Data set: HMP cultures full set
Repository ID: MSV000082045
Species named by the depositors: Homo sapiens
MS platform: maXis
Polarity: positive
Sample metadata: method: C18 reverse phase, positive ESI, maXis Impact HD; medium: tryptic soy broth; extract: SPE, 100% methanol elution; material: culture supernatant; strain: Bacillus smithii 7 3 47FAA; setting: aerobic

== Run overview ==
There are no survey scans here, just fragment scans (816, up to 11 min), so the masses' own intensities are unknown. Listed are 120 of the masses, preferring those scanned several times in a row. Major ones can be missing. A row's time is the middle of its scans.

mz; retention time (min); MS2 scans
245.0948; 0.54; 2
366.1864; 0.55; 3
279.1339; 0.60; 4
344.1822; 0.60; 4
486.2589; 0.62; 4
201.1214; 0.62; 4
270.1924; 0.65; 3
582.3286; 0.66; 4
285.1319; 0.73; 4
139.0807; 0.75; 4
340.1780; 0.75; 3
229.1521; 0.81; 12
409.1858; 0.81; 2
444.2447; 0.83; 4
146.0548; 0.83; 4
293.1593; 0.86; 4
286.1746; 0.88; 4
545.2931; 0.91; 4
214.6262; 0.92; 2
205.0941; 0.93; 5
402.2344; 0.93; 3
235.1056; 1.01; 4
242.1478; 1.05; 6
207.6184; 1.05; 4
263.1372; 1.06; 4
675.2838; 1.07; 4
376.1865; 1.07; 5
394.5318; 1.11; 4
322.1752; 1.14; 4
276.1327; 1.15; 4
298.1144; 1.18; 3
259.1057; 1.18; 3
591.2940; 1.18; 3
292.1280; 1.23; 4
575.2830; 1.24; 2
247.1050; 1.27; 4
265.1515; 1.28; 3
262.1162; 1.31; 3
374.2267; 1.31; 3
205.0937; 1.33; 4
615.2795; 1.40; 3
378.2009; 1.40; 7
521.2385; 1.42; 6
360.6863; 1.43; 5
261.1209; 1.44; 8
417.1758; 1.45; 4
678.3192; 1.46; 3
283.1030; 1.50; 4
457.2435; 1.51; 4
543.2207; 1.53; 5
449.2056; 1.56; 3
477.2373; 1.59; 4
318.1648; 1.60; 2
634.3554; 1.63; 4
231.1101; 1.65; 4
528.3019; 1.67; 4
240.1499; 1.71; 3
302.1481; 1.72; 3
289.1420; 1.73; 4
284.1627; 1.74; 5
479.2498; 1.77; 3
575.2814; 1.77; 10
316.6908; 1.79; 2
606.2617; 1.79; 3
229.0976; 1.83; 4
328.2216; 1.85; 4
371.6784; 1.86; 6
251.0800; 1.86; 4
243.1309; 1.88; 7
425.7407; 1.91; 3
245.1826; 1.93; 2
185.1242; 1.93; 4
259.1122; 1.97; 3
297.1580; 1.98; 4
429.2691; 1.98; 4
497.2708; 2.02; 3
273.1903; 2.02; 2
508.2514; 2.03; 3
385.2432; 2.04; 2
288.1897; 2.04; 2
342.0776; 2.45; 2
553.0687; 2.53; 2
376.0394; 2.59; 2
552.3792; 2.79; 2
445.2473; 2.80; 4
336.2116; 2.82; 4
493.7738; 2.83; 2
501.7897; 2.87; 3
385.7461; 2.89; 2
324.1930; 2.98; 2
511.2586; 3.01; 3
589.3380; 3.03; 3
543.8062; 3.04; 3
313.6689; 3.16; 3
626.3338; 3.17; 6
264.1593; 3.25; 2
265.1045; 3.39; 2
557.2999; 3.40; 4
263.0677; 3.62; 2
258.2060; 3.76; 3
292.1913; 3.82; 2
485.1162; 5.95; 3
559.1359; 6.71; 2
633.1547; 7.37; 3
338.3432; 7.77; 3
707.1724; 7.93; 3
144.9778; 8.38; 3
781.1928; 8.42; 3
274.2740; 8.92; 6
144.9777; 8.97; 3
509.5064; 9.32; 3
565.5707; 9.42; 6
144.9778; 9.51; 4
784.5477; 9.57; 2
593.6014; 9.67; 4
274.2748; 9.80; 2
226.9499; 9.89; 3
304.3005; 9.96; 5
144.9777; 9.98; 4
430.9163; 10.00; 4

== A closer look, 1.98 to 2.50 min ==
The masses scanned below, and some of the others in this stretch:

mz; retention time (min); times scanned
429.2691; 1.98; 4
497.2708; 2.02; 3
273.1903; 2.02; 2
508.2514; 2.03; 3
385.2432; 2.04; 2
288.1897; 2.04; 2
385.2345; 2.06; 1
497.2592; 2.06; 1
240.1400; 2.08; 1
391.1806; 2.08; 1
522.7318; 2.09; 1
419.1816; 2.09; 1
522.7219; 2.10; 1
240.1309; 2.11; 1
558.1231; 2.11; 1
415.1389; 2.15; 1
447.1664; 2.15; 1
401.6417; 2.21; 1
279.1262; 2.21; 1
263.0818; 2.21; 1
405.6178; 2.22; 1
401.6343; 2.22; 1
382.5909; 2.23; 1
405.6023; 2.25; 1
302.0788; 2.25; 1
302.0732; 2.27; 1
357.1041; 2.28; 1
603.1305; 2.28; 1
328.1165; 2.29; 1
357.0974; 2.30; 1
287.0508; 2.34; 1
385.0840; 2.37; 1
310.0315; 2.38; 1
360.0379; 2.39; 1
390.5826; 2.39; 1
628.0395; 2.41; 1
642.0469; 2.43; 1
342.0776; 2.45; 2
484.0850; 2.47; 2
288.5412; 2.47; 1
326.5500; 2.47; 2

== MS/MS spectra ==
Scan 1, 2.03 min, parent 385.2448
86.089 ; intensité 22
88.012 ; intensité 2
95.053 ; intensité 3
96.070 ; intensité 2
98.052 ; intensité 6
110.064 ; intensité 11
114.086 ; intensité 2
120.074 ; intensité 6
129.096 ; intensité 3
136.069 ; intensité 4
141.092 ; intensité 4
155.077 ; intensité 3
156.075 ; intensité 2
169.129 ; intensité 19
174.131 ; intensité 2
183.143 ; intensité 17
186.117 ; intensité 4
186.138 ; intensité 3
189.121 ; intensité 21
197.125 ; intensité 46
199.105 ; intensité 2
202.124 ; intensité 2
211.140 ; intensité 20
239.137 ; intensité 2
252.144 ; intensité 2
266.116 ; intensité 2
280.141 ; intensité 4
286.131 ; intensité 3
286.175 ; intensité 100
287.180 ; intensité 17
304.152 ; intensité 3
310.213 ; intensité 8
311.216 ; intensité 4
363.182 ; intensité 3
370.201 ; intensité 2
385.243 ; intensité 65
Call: C18H33N4O5+; most likely C18H32N4O5 as [M+H]+. No structure assigned. (p = 0.96). Likely class: Polypeptides.
Peak formulas, by exact mass: 189.121 C8H17N2O3+ | 197.125 C5H17N4O4+ | 211.140 C6H19N4O4+ | 286.175 C13H24N3O4+ (loss of C5H9NO) | 385.243 C18H33N4O5+ precursor
Chance of each structure for C18H32N4O5 [M+H]+: CC(C)CC(NC(=O)C1CCCN1C(=O)C(N)C(C)C)C(=O)NCC(=O)O (in silico) (7%) | CCC(C)C(NC(=O)C1CCCN1C(=O)C(N)C(C)C)C(=O)NCC(=O)O (in silico) (4%) | not listed (89%)

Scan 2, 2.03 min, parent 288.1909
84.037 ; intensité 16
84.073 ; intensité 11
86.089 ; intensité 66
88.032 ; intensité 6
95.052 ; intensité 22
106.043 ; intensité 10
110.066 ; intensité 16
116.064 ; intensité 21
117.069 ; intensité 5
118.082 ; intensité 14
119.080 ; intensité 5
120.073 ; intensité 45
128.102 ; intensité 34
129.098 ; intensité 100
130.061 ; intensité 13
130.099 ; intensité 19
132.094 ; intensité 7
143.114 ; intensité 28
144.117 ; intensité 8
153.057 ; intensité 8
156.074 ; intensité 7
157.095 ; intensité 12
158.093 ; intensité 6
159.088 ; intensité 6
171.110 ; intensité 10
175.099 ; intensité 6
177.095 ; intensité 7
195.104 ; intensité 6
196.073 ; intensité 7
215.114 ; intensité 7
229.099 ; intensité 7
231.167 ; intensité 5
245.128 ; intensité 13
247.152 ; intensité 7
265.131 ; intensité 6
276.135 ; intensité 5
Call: Composition C13H26N3O4+; not identified further. A better scan would help confirm this. Much of the strong signal is not assigned to this ion.

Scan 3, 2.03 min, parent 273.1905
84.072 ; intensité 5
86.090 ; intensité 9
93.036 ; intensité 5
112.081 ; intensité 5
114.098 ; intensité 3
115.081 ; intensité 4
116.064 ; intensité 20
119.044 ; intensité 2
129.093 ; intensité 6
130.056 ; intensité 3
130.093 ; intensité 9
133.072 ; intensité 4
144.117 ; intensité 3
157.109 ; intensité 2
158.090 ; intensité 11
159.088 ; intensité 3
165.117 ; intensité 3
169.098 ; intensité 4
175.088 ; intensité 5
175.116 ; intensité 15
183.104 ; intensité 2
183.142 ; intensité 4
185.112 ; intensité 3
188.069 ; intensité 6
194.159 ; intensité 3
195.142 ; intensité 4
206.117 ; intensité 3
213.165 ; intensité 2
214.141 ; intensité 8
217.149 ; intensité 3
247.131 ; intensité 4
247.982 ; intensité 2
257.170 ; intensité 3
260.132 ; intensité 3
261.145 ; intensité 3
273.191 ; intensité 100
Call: Composition C12H25N4O3+; not identified further. A better scan would help confirm this.

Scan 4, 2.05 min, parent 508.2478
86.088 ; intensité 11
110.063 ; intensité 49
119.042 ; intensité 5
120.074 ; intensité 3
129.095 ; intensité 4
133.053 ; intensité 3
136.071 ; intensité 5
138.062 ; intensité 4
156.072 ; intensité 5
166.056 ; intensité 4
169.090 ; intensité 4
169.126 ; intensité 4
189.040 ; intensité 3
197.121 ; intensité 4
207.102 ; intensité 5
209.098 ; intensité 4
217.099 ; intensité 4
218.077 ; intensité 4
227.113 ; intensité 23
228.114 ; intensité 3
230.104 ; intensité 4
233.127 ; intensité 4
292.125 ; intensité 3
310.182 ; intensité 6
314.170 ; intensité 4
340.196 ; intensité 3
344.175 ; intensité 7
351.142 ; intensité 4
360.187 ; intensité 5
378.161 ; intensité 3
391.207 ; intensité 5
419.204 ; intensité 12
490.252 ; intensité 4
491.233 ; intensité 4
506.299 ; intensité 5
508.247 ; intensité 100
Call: Ion formula probably C22H34N7O7+. A better scan would help confirm this.

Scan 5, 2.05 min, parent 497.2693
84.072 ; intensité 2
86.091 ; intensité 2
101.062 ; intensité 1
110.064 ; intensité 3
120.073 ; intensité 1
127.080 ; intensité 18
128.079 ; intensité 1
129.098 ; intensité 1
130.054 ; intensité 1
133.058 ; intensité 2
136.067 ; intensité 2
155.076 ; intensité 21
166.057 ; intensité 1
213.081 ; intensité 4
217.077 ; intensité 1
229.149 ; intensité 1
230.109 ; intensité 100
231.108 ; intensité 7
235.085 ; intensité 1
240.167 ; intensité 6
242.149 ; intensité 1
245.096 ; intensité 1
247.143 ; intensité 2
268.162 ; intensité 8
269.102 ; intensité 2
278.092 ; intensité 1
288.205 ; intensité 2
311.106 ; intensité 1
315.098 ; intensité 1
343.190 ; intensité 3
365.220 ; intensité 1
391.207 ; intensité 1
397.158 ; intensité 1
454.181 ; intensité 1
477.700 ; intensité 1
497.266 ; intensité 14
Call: [M+H]+ of C22H36N6O7; a weak lead is CCC(C)C(NC(=O)C1CCCN1C(=O)CN)C(=O)N1CCCC1C(=O)NC(CC(N)=O)C(=O)O or something close to it. (p = 0.52).
Peak formulas, by exact mass: 231.108 C8H15N4O4+ | 240.167 C7H22N5O4+ | 268.162 C8H22N5O5+ | 497.266 C22H37N6O7+ precursor

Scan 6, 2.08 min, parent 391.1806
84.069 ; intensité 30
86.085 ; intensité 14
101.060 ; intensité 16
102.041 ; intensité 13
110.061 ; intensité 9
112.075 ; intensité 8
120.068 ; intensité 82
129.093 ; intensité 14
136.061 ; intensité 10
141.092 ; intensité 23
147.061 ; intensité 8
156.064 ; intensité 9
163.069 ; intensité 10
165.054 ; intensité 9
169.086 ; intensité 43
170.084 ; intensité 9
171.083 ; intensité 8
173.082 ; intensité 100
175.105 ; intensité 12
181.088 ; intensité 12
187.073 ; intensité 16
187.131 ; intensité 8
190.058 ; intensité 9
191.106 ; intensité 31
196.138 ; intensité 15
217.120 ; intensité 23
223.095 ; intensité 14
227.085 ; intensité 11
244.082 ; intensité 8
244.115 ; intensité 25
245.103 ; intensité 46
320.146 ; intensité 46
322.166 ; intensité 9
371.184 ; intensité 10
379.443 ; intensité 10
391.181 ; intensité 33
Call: By mass alone: 141.092 C8H13O2+, 110.061 C6H8NO+, 101.060 C5H9O2+.

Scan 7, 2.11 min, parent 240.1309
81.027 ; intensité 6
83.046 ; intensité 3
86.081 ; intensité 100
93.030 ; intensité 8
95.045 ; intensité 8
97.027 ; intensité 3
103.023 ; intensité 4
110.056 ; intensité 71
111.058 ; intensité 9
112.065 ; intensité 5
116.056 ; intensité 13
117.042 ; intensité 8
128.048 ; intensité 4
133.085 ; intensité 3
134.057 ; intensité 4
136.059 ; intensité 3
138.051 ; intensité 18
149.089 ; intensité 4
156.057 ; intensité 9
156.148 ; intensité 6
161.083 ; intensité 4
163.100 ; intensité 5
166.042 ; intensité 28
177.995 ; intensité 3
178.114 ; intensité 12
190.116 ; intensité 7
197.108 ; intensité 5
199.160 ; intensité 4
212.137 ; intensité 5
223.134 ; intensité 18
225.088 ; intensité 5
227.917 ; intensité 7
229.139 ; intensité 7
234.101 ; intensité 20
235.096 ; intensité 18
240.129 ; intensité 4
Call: Ion formula probably C6H18N5O5+. Possibly formed in the source.

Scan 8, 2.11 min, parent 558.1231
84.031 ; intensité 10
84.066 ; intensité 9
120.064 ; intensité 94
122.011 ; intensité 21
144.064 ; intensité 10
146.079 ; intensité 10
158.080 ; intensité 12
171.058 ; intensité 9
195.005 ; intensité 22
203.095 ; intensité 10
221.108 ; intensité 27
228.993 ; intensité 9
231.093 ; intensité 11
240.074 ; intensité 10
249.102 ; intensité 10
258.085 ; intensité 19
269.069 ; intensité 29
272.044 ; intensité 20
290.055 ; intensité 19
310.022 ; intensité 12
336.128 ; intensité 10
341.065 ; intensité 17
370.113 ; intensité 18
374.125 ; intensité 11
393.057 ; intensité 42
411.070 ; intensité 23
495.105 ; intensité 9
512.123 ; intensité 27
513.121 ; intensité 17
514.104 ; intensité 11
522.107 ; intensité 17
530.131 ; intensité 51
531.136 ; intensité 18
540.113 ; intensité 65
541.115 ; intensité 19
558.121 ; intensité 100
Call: Losses from the precursor: H2O to 540.113. By mass alone: 120.064 C4H10NO3+. Formula candidates: C18H30N3O13P2+, score 0.42.

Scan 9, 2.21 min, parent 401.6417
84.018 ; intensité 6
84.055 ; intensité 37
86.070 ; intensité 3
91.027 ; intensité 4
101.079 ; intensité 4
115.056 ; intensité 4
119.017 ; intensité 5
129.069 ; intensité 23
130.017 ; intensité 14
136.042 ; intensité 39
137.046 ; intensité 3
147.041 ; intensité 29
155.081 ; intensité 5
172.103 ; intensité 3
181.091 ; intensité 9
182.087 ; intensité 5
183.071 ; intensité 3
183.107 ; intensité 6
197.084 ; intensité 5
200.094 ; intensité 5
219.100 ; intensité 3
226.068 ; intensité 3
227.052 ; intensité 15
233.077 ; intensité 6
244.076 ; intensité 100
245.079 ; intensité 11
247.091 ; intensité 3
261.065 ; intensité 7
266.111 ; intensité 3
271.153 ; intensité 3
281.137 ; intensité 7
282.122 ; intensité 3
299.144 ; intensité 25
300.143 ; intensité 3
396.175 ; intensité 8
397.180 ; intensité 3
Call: By mass alone: 129.069 C10H9+, 84.055 C3H6N3+.

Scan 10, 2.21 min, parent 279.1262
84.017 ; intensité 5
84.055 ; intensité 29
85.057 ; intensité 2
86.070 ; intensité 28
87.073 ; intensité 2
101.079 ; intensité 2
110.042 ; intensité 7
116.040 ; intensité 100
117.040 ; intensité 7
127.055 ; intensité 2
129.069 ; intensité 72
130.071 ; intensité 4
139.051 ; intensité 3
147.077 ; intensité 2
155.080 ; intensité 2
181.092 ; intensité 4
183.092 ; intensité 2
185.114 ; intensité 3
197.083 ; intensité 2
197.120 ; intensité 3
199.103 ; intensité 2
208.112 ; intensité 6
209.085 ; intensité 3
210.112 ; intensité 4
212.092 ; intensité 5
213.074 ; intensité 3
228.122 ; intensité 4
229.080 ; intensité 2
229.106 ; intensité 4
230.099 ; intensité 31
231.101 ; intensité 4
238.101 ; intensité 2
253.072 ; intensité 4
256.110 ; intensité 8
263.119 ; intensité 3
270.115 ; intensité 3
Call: By mass alone: 86.070 C3H8N3+, 84.055 C3H6N3+.

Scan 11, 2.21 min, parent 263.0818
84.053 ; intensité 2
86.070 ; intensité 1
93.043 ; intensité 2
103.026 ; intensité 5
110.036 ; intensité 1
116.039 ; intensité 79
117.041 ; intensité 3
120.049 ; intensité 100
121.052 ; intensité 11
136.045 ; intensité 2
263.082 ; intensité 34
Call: Unknown.

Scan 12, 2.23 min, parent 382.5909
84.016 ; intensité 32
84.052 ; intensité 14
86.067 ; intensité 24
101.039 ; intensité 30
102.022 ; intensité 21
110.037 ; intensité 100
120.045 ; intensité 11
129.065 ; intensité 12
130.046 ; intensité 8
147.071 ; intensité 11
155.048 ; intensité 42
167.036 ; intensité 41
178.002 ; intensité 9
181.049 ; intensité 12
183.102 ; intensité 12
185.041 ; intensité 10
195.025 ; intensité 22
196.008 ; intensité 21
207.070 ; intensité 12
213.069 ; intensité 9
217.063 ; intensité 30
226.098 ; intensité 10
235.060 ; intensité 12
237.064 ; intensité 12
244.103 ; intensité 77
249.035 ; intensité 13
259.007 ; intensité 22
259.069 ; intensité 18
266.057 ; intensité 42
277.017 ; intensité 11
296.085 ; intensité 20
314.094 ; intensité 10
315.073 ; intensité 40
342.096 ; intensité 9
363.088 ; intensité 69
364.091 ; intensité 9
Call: By mass alone: 101.039 C8H5+.

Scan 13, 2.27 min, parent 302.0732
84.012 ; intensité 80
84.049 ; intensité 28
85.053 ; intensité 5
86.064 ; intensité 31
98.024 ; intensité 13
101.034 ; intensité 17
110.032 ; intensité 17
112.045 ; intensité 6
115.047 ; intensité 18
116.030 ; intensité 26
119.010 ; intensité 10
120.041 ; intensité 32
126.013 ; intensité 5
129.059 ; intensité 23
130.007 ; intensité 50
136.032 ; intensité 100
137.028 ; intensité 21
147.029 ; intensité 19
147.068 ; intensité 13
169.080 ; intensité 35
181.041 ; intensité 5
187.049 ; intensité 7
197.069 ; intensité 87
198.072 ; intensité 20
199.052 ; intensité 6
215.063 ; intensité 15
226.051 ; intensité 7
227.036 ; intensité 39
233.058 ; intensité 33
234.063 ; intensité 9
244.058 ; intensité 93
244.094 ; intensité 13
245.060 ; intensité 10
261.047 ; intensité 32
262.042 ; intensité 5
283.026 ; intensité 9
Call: By mass alone: 101.034 C3H5N2O2+, 98.024 C4H4NO2+.

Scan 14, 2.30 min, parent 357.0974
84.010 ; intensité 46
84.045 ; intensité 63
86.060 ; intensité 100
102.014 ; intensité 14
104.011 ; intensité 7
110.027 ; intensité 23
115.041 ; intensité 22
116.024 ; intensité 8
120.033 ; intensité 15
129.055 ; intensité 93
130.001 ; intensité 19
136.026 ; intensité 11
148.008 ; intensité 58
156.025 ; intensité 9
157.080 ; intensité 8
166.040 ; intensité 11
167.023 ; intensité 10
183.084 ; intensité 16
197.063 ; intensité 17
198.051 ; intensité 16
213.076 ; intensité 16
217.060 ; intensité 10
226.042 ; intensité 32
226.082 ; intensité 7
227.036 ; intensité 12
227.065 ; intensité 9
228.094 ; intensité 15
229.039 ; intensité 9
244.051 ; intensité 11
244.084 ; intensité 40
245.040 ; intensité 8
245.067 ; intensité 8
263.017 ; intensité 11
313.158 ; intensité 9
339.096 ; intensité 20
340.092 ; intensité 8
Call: By mass alone: 129.055 C6H9O3+, 86.060 C4H8NO+, 84.045 C4H6NO+.

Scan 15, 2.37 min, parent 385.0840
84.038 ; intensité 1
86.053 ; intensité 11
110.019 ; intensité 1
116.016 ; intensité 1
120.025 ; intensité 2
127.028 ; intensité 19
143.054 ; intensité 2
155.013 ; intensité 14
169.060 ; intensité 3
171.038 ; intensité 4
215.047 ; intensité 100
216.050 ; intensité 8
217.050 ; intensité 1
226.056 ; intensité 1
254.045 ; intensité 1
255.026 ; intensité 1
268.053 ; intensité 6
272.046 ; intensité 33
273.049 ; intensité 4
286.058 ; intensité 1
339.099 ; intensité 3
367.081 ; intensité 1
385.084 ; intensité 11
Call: Formula candidates: C17H16F3N2O3S+, score 0.22.

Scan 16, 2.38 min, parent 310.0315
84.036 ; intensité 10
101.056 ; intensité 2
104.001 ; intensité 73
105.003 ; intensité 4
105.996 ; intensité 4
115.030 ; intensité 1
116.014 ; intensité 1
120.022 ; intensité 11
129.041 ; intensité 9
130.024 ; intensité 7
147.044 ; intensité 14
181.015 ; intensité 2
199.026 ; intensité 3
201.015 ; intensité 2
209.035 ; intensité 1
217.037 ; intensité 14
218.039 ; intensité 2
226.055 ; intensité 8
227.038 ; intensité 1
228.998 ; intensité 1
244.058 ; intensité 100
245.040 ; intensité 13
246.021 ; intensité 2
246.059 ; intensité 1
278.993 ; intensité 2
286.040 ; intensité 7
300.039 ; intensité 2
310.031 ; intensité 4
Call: Reads as calcium adduct ion (CaC8H13N3O6Na+). (p = 0.53)

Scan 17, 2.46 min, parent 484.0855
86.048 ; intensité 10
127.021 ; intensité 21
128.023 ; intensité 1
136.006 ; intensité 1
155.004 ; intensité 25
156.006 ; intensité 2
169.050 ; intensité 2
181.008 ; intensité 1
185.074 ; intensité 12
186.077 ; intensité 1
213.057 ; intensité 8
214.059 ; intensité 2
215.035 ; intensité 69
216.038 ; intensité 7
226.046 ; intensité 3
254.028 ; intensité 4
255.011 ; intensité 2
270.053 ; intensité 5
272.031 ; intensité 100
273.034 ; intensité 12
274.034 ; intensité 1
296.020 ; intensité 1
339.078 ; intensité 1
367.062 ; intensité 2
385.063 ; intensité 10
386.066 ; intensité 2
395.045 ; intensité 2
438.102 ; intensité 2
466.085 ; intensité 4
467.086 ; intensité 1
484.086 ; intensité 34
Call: No annotation.

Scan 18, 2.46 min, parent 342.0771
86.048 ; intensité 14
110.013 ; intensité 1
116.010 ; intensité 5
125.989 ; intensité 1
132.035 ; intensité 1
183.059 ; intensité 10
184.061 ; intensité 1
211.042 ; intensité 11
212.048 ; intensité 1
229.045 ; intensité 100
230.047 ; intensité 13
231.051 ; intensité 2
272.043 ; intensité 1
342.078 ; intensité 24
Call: Formula candidates: C13H16N3O6S+, score 0.09.

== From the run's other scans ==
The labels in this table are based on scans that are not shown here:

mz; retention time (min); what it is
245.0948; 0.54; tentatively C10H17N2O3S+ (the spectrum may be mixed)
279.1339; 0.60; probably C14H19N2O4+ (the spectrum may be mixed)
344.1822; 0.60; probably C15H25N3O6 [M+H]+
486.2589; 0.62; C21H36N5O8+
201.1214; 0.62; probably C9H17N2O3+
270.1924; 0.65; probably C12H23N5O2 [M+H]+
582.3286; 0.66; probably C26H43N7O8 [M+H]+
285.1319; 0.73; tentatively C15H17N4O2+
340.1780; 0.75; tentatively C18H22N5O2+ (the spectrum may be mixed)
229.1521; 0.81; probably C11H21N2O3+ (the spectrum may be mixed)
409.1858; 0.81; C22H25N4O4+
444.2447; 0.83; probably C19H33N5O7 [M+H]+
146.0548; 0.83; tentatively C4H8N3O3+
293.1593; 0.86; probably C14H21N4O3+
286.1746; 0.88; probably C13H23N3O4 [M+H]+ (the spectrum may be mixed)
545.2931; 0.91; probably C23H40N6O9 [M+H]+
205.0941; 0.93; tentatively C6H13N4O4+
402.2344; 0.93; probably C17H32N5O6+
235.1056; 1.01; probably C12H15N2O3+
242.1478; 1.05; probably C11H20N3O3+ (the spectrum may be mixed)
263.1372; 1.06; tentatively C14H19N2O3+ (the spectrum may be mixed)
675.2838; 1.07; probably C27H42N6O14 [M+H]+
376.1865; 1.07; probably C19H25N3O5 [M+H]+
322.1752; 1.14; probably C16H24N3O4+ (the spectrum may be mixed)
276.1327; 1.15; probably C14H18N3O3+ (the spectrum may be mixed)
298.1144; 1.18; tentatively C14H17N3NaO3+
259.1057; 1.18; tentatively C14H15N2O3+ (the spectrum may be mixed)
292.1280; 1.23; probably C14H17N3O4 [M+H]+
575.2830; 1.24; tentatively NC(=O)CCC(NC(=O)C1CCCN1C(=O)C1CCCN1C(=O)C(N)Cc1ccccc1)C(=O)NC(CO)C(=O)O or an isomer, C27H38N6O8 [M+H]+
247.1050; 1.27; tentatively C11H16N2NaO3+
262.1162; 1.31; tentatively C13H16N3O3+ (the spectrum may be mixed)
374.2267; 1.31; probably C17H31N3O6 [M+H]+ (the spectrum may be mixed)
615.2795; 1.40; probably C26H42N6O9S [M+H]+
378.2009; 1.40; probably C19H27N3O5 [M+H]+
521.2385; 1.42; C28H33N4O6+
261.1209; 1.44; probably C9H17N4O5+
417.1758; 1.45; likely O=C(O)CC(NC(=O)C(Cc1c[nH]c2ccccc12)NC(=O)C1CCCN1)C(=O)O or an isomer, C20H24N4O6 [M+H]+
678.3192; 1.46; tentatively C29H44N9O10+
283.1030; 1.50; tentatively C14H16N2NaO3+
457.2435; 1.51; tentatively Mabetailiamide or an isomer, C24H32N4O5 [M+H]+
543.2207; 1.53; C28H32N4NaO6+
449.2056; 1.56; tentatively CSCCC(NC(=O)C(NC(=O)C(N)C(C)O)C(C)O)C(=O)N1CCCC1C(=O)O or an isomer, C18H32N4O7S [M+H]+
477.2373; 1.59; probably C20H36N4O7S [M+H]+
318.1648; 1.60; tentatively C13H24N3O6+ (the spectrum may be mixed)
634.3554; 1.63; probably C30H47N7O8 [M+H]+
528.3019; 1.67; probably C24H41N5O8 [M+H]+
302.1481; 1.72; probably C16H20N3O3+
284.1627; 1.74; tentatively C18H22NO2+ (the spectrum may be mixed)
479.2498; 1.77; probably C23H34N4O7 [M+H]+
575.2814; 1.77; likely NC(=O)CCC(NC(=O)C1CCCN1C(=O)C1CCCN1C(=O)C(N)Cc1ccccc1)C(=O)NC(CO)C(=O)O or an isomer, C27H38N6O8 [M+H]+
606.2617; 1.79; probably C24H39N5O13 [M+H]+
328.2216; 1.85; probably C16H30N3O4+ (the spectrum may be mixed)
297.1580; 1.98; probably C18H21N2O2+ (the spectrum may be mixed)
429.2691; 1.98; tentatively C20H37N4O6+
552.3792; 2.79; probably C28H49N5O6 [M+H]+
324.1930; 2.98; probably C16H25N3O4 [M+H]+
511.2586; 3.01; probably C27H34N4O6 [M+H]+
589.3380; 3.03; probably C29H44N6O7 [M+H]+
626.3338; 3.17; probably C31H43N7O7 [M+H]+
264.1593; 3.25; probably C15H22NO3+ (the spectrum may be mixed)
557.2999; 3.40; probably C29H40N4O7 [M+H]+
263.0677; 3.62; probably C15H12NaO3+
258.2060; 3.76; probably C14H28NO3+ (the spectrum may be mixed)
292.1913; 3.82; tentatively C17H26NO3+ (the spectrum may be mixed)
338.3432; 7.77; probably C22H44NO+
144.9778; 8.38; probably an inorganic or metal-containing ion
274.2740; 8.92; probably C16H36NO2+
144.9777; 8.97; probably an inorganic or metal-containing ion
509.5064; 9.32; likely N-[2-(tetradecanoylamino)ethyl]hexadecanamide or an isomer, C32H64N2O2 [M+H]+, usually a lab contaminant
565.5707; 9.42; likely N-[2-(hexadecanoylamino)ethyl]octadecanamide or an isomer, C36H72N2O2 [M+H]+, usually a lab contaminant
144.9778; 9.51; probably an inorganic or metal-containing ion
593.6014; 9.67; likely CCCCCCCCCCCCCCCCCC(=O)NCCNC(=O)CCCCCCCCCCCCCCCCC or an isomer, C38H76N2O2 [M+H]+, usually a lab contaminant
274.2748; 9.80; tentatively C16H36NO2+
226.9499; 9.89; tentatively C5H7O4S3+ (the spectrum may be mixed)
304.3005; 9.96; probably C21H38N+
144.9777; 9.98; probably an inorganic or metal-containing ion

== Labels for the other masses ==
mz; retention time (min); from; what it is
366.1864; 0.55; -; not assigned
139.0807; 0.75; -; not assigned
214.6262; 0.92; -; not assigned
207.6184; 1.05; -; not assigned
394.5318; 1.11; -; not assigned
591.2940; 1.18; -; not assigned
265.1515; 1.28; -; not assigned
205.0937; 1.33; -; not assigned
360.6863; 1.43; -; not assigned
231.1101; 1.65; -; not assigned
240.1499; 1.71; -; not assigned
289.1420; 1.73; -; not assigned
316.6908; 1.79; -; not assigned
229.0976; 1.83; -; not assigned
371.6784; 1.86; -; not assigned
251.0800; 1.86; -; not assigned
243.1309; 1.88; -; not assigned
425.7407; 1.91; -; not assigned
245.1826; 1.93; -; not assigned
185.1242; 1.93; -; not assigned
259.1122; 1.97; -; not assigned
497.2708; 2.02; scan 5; tentatively CCC(C)C(NC(=O)C1CCCN1C(=O)CN)C(=O)N1CCCC1C(=O)NC(CC(N)=O)C(=O)O or an isomer, C22H36N6O7 [M+H]+
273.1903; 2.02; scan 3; probably C12H25N4O3+
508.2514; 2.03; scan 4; tentatively C22H34N7O7+
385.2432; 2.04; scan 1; probably C18H32N4O5 [M+H]+
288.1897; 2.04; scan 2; probably C13H26N3O4+ (the spectrum may be mixed)
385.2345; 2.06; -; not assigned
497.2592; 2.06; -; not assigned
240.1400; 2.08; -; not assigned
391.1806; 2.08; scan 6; not assigned
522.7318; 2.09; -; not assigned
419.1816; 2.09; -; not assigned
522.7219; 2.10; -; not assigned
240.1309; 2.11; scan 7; tentatively C6H18N5O5+
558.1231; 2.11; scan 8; not assigned
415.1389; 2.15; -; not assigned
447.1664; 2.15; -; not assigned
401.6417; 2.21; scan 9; not assigned
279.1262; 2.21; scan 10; not assigned
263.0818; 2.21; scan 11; not assigned
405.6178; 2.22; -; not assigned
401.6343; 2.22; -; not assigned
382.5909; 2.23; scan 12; not assigned
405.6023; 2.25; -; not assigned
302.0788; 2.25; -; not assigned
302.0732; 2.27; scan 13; not assigned
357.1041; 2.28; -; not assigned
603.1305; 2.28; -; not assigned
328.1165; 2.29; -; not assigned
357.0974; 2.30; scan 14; not assigned
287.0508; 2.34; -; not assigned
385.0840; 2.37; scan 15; not assigned
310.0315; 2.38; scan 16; probably a calcium adduct ion
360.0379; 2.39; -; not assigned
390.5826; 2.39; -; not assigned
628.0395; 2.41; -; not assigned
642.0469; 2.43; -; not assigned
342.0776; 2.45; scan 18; not assigned
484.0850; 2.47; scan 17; not assigned
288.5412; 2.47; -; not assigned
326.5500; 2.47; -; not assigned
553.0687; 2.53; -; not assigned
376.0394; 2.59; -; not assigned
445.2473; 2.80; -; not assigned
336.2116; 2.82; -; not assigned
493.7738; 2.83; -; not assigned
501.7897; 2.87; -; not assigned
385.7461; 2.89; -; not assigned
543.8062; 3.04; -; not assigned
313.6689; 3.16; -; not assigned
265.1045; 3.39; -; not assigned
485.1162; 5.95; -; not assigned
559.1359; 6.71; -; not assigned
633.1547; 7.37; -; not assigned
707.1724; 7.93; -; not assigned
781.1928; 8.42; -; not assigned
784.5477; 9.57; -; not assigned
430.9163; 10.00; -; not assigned